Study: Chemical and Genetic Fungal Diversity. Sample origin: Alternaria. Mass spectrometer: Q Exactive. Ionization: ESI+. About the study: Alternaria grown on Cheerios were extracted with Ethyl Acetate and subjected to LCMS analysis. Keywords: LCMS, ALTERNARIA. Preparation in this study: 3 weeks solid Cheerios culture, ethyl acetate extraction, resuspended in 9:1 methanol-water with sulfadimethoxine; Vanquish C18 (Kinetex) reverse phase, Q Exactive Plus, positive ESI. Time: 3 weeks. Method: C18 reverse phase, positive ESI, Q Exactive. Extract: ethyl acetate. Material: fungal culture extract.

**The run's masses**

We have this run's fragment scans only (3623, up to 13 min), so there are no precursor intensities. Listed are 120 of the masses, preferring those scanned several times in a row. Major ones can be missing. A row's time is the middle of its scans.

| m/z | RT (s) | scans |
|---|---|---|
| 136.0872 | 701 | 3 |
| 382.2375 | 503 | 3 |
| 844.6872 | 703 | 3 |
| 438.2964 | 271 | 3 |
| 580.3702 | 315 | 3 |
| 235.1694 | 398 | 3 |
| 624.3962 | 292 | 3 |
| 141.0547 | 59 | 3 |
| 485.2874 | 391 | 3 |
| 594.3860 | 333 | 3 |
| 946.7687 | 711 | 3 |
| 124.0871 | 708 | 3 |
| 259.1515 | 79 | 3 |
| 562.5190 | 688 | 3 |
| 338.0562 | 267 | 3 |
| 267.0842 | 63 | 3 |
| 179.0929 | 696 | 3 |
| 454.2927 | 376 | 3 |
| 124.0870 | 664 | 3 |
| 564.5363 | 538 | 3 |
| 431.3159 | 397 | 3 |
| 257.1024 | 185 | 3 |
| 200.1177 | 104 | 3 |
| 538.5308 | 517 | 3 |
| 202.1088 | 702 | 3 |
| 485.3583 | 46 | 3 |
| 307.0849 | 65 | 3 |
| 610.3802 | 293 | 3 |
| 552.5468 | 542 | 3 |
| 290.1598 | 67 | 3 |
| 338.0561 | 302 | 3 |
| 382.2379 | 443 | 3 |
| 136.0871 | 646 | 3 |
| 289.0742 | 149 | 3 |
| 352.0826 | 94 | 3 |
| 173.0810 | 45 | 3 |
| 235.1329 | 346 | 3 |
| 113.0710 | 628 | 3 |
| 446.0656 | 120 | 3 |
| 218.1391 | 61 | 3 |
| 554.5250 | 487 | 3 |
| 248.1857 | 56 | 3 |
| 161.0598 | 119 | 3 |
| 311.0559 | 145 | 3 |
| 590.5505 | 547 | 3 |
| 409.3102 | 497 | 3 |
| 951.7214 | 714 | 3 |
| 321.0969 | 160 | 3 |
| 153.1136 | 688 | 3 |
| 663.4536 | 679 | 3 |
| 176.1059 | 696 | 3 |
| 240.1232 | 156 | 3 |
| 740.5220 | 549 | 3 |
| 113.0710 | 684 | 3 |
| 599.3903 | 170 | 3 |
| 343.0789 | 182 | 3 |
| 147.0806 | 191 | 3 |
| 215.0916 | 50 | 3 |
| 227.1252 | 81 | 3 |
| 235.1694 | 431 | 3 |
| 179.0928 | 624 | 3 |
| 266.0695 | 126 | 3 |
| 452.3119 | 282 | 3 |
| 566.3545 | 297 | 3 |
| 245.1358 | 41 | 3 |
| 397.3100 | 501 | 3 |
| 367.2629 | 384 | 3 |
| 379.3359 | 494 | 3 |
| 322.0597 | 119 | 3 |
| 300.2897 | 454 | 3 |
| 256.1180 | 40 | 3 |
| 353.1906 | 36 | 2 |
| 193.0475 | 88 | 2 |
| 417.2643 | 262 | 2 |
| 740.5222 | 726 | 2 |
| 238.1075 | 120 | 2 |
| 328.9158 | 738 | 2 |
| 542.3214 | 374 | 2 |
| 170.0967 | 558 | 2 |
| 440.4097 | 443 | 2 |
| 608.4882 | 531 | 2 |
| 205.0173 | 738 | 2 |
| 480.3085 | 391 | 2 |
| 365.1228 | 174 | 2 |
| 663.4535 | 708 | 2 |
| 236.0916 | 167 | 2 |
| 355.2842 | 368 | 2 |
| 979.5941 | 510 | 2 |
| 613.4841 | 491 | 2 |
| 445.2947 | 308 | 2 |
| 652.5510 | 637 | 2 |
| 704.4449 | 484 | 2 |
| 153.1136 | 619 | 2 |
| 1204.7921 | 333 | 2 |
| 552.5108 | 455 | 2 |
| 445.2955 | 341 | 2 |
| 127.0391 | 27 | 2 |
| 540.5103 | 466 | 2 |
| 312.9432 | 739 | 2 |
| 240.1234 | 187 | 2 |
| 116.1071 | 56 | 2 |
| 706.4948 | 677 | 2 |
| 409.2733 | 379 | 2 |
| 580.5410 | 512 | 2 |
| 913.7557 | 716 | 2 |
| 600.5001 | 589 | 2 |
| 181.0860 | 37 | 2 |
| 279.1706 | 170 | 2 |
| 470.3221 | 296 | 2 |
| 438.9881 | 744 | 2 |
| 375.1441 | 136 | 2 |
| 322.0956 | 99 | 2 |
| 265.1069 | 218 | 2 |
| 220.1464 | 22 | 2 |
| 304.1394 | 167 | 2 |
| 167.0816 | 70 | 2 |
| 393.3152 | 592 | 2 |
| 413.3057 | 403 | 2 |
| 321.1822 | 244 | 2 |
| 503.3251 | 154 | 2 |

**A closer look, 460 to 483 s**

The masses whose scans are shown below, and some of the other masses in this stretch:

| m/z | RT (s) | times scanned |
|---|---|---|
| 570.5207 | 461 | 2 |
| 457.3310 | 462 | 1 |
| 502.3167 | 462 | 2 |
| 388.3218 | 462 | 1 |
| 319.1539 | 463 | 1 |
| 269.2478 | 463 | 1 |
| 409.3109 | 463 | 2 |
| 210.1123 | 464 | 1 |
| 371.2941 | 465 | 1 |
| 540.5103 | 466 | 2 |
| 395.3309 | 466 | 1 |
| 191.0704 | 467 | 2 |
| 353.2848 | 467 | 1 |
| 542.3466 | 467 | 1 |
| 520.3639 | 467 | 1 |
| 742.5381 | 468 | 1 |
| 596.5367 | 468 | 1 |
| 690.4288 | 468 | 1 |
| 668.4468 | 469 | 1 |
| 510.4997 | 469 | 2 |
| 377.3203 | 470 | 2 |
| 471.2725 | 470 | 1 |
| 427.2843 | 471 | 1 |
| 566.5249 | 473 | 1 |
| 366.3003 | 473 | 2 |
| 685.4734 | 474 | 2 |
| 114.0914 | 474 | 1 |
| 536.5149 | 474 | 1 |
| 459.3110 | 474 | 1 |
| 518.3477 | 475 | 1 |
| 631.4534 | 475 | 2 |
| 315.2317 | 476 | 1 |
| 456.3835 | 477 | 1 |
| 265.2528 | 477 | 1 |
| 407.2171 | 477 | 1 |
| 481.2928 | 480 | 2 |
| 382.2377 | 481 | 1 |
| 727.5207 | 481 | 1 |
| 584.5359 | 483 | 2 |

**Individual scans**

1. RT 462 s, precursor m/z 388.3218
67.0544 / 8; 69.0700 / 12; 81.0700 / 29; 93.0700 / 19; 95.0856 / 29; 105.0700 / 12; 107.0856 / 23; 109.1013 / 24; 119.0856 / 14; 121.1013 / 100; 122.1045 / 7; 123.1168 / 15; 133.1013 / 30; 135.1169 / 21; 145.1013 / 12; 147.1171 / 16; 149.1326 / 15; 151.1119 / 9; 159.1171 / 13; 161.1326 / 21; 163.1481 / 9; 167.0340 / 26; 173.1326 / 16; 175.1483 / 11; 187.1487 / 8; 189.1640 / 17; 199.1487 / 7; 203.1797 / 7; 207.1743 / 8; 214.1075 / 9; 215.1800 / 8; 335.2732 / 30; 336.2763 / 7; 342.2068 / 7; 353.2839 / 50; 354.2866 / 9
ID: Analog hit: 24-oxocholesterol (LMST01010133) | CC(C)C(=O)CCC(C)C1CCC2C3CC=C4CC(O)CCC4(C)C3CCC12C | [M+NH4]+ | delta -30.0470 | -C2H6. Likely C25H38O2, observed as [M+NH4]+. The formula is firmer than the structure.
Annotated peaks: 67.0544 C5H7+ | 69.0700 C5H9+ | 81.0700 C6H9+ | 93.0700 C7H9+ | 95.0856 C7H11+ | 105.0700 C8H9+ | 107.0856 C8H11+ | 109.1013 C8H13+ | 119.0856 C9H11+ | 123.1168 C9H15+ | 133.1013 C10H13+ | 135.1169 C10H15+ | 145.1013 C11H13+ | 147.1171 C11H15+ | 149.1326 C11H17+ | 151.1119 C10H15O+ | 159.1171 C12H15+ | 161.1326 C12H17+ | 163.1481 C12H19+ | 173.1326 C13H17+ | 175.1483 C13H19+ | 187.1487 C14H19+ | 189.1640 C14H21+ | 199.1487 C15H19+ | 215.1800 C16H23+ | 335.2732 C25H35+ (2 H2O + NH3 lost) | 353.2839 C25H37O+ (H2O + NH3 lost)

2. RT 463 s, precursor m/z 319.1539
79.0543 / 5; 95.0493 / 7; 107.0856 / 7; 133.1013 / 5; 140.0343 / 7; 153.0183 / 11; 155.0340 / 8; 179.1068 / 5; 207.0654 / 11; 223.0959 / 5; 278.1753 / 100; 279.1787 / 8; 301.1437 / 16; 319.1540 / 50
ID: Likely formula C18H22O5 ([M+H]+, ion C18H23O5+). Much of the strong signal is not assigned to this ion.

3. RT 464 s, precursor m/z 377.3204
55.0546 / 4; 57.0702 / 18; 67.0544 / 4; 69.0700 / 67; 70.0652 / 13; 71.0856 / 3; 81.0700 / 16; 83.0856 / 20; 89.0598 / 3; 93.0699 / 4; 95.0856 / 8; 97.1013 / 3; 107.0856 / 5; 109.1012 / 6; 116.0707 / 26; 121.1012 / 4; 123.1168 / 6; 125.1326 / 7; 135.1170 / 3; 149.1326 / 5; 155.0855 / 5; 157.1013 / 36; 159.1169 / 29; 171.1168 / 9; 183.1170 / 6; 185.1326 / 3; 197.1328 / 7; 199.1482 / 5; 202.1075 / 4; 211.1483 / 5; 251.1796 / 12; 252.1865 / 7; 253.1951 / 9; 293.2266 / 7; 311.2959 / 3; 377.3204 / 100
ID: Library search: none. No confident formula. Small ions: 171.1168 C13H15+, 159.1169 C12H15+, 157.1013 C12H13+, 155.0855 C12H11+, 149.1326 C11H17+, 125.1326 C9H17+, 123.1168 C9H15+, 116.0707 C5H10NO2+, 109.1012 C8H13+, 107.0856 C8H11+, 95.0856 C7H11+, 93.0699 C7H9+, 83.0856 C6H11+, 81.0700 C6H9+, 70.0652 C4H8N+, 69.0700 C5H9+, 67.0544 C5H7+, 57.0702 C4H9+, 55.0546 C4H7+.

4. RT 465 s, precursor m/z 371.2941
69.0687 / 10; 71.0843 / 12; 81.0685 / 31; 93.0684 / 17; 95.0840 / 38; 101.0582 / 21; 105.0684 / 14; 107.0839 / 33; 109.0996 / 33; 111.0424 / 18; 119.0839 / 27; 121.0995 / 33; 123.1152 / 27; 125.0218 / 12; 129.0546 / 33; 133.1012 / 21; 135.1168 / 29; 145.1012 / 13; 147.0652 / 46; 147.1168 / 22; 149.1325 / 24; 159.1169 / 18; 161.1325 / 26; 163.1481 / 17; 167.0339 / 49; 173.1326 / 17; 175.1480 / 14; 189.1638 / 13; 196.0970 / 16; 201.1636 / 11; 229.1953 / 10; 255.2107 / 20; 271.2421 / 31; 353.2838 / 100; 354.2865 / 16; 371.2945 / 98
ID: Elutes with scan 1, and the two masses fit one molecule, C25H38O2, as [M+NH4]+ there and [M+H]+ here. The ion is then C25H39O2+.

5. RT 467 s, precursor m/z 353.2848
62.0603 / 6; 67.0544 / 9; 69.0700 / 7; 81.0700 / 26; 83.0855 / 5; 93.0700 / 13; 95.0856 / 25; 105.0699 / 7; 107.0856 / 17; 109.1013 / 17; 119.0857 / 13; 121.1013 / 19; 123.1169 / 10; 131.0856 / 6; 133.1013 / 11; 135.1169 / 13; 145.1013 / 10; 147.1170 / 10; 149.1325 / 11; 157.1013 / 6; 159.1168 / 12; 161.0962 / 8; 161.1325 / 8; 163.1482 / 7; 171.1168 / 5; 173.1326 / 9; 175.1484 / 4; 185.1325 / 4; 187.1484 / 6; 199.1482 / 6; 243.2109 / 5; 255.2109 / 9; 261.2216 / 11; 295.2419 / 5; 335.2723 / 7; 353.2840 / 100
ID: Appears at about the same time as scan 1, and together they fit one molecule, C25H38O2, as [M+NH4]+ there and [M+H-H2O]+ here. The ion is then C25H37O+.
Annotated peaks: 67.0544 C5H7+ | 69.0700 C5H9+ | 81.0700 C6H9+ | 83.0855 C6H11+ | 93.0700 C7H9+ | 95.0856 C7H11+ | 105.0699 C8H9+ | 107.0856 C8H11+ | 109.1013 C8H13+ | 119.0857 C9H11+ | 123.1169 C9H15+ | 131.0856 C10H11+ | 133.1013 C10H13+ | 135.1169 C10H15+ | 145.1013 C11H13+ | 147.1170 C11H15+ | 149.1325 C11H17+ | 157.1013 C12H13+ | 159.1168 C12H15+ | 161.0962 C11H13O+ | 161.1325 C12H17+ | 163.1482 C12H19+ | 171.1168 C13H15+ | 173.1326 C13H17+ | 175.1484 C13H19+ | 185.1325 C14H17+ | 187.1484 C14H19+ | 199.1482 C15H19+ | 243.2109 C18H27+ | 255.2109 C19H27+ (C6H10O lost) | 261.2216 C18H29O+ (C7H8 lost) | 295.2419 C22H31+ (C3H6O lost) | 335.2723 C25H35+ (H2O lost) | 353.2840 C25H37O+ (precursor)

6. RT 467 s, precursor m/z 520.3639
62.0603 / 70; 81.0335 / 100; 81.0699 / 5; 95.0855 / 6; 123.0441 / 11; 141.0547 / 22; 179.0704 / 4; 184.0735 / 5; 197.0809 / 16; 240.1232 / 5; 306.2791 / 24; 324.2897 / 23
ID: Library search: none. Candidate ion formulas, none certain: C30H50NO6+ 0.89. Assuming C30H50NO6+: fragments: 324.2897 C20H38NO2+, 306.2791 C20H36NO+, 240.1232 C12H18NO4+, 197.0809 C10H13O4+, 179.0704 C10H11O3+, 141.0547 C7H9O3+, 123.0441 C7H7O2+, 95.0855 C7H11+, 81.0699 C6H9+, 81.0335 C5H5O+, 62.0603 C2H8NO+.

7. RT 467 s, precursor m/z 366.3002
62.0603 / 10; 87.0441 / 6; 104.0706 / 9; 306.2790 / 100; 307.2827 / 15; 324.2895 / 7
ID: Likely formula C22H39NO3 ([M+H]+, ion C22H40NO3+). Class: Fatty Acyls.
Candidates for C22H39NO3 [M+H]+, with the chance of each: CCCCCC=CCC=CCCCCCCCC(=O)NCCOC(C)=O (in silico) 0.22 | something else 0.78
Annotated peaks: 62.0603 C2H8NO+ | 87.0441 C4H7O2+ | 104.0706 C4H10NO2+ | 306.2790 C20H36NO+ (C2H4O2 lost) | 324.2895 C20H38NO2+ (C2H2O lost)

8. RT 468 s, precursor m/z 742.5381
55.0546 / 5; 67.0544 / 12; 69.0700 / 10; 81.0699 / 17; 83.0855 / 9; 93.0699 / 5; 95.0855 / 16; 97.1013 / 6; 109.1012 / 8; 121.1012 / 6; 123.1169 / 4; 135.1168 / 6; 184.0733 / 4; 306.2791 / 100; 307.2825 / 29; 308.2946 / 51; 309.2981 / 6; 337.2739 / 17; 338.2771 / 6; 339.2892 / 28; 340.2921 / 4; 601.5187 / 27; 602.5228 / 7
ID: [M+H]+ of C41H76NO8P; a weak lead is LNAPE 18:1/N-18:2, CCCCCC=CCC=CCCCCCCCC(=O)NCCOP(=O)(O)OCC(O)COC(=O)CCCCCCCC=CCCCCCCCC or something close to it. Class: Glycerophospholipids.
Annotated peaks: 55.0546 C4H7+ | 67.0544 C5H7+ | 69.0700 C5H9+ | 81.0699 C6H9+ | 83.0855 C6H11+ | 93.0699 C7H9+ | 95.0855 C7H11+ | 97.1013 C7H13+ | 109.1012 C8H13+ | 123.1169 C9H15+ | 135.1168 C10H15+ | 184.0733 C5H15NO4P+ | 306.2791 C20H36NO+ | 308.2946 C20H38NO+ | 337.2739 C21H37O3+ | 339.2892 C21H39O3+ | 601.5187 C39H69O4+

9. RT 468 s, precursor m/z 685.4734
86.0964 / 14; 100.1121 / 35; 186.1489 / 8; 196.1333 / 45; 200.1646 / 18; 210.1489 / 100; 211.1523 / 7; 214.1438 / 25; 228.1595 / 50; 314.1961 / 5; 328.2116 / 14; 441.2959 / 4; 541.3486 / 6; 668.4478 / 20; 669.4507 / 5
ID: Likely formula C35H61N3O9 ([M+NH4]+, ion C35H65N4O9+). Class: Peptidomimetics.
Candidates for C35H61N3O9 [M+NH4]+, with the chance of each: Enniatin A1, CCC(C)C1C(=O)OC(C(C)C)C(=O)N(C)C(C(C)CC)C(=O)OC(C(C)C)C(=O)N(C)C(C(C)C)C(=O)OC(C(C)C)C(=O)N1C 0.10 | CCC(C)C1C(=O)OC(C(C)C)C(=O)N(C)C(CC(C)C)C(=O)OC(C(C)C)C(=O)N(C)C(C(C)C)C(=O)OC(C(C)C)C(=O)N1C 0.03 | something else 0.87
Annotated peaks: 86.0964 C5H12N+ | 100.1121 C6H14N+ | 186.1489 C10H20NO2+ | 196.1333 C11H18NO2+ | 200.1646 C11H22NO2+ | 210.1489 C12H20NO2+ | 214.1438 C11H20NO3+ | 228.1595 C12H22NO3+ | 314.1961 C16H28NO5+ | 328.2116 C17H30NO5+ | 441.2959 C23H41N2O6+ | 541.3486 C28H49N2O8+ | 668.4478 C35H62N3O9+ (NH3 lost)

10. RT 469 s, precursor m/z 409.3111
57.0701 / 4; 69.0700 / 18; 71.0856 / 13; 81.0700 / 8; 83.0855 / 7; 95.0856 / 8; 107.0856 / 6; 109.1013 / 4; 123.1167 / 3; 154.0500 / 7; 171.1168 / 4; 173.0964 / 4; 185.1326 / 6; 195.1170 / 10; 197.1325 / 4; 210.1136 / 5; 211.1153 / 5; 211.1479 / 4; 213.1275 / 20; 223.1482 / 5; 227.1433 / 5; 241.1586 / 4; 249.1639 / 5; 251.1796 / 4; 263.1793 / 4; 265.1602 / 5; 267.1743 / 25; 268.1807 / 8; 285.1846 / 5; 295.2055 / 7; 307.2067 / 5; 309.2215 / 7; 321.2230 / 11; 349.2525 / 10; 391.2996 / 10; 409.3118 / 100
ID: The ion is C28H41O2+. This scan alone may not settle the call.
Annotated peaks: 57.0701 C4H9+ | 69.0700 C5H9+ | 71.0856 C5H11+ | 81.0700 C6H9+ | 83.0855 C6H11+ | 95.0856 C7H11+ | 107.0856 C8H11+ | 109.1013 C8H13+ | 123.1167 C9H15+ | 171.1168 C13H15+ | 173.0964 C12H13O+ | 185.1326 C14H17+ | 195.1170 C15H15+ | 197.1325 C15H17+ | 211.1479 C16H19+ | 213.1275 C15H17O+ | 223.1482 C17H19+ | 227.1433 C16H19O+ | 241.1586 C17H21O+ | 249.1639 C19H21+ | 251.1796 C19H23+ | 263.1793 C20H23+ | 267.1743 C19H23O+ | 285.1846 C19H25O2+ | 295.2055 C21H27O+ | 307.2067 C22H27O+ | 309.2215 C22H29O+ | 349.2525 C25H33O+ (C3H8O lost) | 391.2996 C28H39O+ (H2O lost) | 409.3118 C28H41O2+ (precursor)

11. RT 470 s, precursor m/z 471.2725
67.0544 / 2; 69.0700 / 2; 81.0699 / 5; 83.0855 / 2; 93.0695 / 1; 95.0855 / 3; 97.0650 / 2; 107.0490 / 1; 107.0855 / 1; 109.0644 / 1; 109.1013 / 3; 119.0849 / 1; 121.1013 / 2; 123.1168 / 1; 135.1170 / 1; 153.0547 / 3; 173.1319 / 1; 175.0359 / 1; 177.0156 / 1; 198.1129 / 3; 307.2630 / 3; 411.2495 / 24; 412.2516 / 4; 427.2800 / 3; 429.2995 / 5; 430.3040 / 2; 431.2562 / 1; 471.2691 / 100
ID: Likely formula C26H40O6 ([M+Na]+, ion C26H40NaO6+).
Annotated peaks: 67.0544 C5H7+ | 69.0700 C5H9+ | 81.0699 C6H9+ | 83.0855 C6H11+ | 93.0695 C7H9+ | 95.0855 C7H11+ | 97.0650 C6H9O+ | 107.0490 C7H7O+ | 107.0855 C8H11+ | 109.0644 C7H9O+ | 109.1013 C8H13+ | 119.0849 C9H11+ | 123.1168 C9H15+ | 135.1170 C10H15+ | 153.0547 C8H9O3+ | 173.1319 C13H17+ | 175.0359 C8H8NaO3+ | 177.0156 C7H6NaO4+ | 307.2630 C20H35O2+ | 411.2495 C24H36NaO4+ (C2H4O2 lost) | 471.2691 C26H40NaO6+ (precursor)

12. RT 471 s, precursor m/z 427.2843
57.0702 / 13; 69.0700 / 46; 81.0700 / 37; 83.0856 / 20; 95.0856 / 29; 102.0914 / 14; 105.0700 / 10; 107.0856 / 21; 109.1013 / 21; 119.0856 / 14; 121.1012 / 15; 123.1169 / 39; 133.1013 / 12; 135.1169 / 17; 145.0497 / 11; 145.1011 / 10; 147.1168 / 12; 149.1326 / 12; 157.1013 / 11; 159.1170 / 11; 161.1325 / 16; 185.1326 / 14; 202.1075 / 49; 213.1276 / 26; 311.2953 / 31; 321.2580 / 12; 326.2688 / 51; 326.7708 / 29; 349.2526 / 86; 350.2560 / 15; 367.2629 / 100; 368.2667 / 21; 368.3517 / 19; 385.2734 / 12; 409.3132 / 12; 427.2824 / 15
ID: The ion is C27H39O4+. This scan alone may not settle the call.
Annotated peaks: 57.0702 C4H9+ | 69.0700 C5H9+ | 81.0700 C6H9+ | 83.0856 C6H11+ | 95.0856 C7H11+ | 105.0700 C8H9+ | 107.0856 C8H11+ | 109.1013 C8H13+ | 119.0856 C9H11+ | 123.1169 C9H15+ | 133.1013 C10H13+ | 135.1169 C10H15+ | 145.0497 C6H9O4+ | 145.1011 C11H13+ | 147.1168 C11H15+ | 149.1326 C11H17+ | 157.1013 C12H13+ | 159.1170 C12H15+ | 161.1325 C12H17+ | 185.1326 C14H17+ | 213.1276 C15H17O+ | 321.2580 C24H33+ | 349.2526 C25H33O+ (C2H6O3 lost) | 367.2629 C25H35O2+ (C2H4O2 lost) | 385.2734 C25H37O3+ (C2H2O lost) | 427.2824 C27H39O4+ (precursor)

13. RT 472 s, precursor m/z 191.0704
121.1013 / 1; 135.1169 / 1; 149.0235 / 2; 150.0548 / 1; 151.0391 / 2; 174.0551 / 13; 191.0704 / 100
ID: Likely calcium adduct ion: CaC5H15N2O3+.

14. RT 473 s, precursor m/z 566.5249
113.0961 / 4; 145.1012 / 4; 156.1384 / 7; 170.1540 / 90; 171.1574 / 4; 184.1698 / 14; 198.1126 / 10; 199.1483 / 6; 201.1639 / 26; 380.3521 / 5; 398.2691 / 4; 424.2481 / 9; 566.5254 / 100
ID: Likely formula C34H67N3O3 ([M+H]+, ion C34H68N3O3+). Class: Fatty Acyls.
Annotated peaks: 113.0961 C7H13O+ | 145.1012 C11H13+ | 156.1384 C9H18NO+ | 170.1540 C10H20NO+ | 184.1698 C11H22NO+ | 198.1126 C10H16NO3+ | 199.1483 C15H19+ | 201.1639 C15H21+ | 380.3521 C24H46NO2+ | 566.5254 C34H68N3O3+ (precursor)

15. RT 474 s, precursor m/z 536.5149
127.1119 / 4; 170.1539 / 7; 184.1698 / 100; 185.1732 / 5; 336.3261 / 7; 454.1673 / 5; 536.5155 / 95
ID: Likely formula C33H65N3O2 ([M+H]+, ion C33H66N3O2+). Class: Fatty Acyls.
Candidates for C33H65N3O2 [M+H]+, with the chance of each: CCCCCCCCC=CCCCCCCCC(=O)NCCCCNCCCNC(=O)CCCCCCC (in silico) 0.08 | CCCCCCCCC=CCCCCCCCC(=O)NCCCCN(CCCN)C(=O)CCCCCCC (in silico) 0.03 | something else 0.89
Annotated peaks: 127.1119 C8H15O+ | 170.1539 C10H20NO+ | 184.1698 C11H22NO+ | 336.3261 C22H42NO+ | 536.5155 C33H66N3O2+ (precursor)

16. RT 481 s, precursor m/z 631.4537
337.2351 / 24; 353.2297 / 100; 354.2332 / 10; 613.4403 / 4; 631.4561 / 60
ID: Best ion formula, uncertain: C36H64NaO7+. This scan alone may not settle the call.
Annotated peaks: 337.2351 C18H34NaO4+ | 353.2297 C18H34NaO5+ | 631.4561 C36H64NaO7+ (precursor)

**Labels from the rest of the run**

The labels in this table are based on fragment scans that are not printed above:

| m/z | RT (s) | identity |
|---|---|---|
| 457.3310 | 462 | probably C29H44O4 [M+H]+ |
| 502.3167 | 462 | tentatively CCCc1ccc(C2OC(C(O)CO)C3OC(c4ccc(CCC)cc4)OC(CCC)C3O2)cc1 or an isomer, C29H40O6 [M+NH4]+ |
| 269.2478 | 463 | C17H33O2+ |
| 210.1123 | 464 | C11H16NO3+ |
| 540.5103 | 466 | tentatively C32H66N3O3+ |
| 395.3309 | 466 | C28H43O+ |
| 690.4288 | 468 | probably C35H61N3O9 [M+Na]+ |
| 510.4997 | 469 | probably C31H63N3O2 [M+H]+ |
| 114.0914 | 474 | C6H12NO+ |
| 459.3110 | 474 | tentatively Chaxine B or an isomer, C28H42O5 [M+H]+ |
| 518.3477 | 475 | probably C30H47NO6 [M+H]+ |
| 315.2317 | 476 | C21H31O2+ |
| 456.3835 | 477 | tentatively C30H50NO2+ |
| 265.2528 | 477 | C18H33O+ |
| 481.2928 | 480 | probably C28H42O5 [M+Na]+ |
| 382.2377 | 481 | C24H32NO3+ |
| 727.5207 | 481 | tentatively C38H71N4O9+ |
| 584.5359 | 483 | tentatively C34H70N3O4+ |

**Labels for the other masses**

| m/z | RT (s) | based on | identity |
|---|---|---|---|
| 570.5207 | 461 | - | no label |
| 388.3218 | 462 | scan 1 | probably C25H38O2 [M+NH4]+ |
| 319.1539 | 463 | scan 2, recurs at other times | probably C18H22O5 [M+H]+ (the spectrum may be mixed) (perhaps background, or a peak's tail) |
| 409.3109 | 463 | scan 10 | probably C28H41O2+ |
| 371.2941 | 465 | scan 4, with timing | probably [M+H]+ of the molecule that gives 388.3218 (C25H38O2) |
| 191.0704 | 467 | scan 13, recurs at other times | probably a calcium adduct ion (perhaps background, or a peak's tail) |
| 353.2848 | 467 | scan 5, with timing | probably [M+H-H2O]+ of the molecule that gives 388.3218 (C25H38O2) |
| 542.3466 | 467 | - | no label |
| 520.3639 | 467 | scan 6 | no label |
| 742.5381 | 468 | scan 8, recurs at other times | tentatively LNAPE 18:1/N-18:2 or an isomer, C41H76NO8P [M+H]+ (perhaps background, or a peak's tail) |
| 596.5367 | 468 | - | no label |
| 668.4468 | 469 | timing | probably [M+H]+ of the molecule that gives 685.4734 (C35H61N3O9) |
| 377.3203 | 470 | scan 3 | no label |
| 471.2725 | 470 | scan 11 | probably C26H40O6 [M+Na]+ |
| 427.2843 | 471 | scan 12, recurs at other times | probably C27H39O4+ (perhaps background, or a peak's tail) |
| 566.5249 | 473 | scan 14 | probably C34H67N3O3 [M+H]+ |
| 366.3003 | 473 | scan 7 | probably C22H39NO3 [M+H]+ |
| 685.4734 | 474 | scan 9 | probably C35H61N3O9 [M+NH4]+ |
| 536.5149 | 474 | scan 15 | probably C33H65N3O2 [M+H]+ |
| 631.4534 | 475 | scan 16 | tentatively C36H64NaO7+ |
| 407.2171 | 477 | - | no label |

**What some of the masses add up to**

- At 462 s, 3 masses probably come from one molecule, C25H38O2: 388.3218 [M+NH4]+, 371.2941 [M+H]+ and 353.2848 [M+H-H2O]+.
- At 474 s, 2 masses probably come from one molecule, C35H61N3O9: 685.4734 [M+NH4]+ and 668.4468 [M+H]+.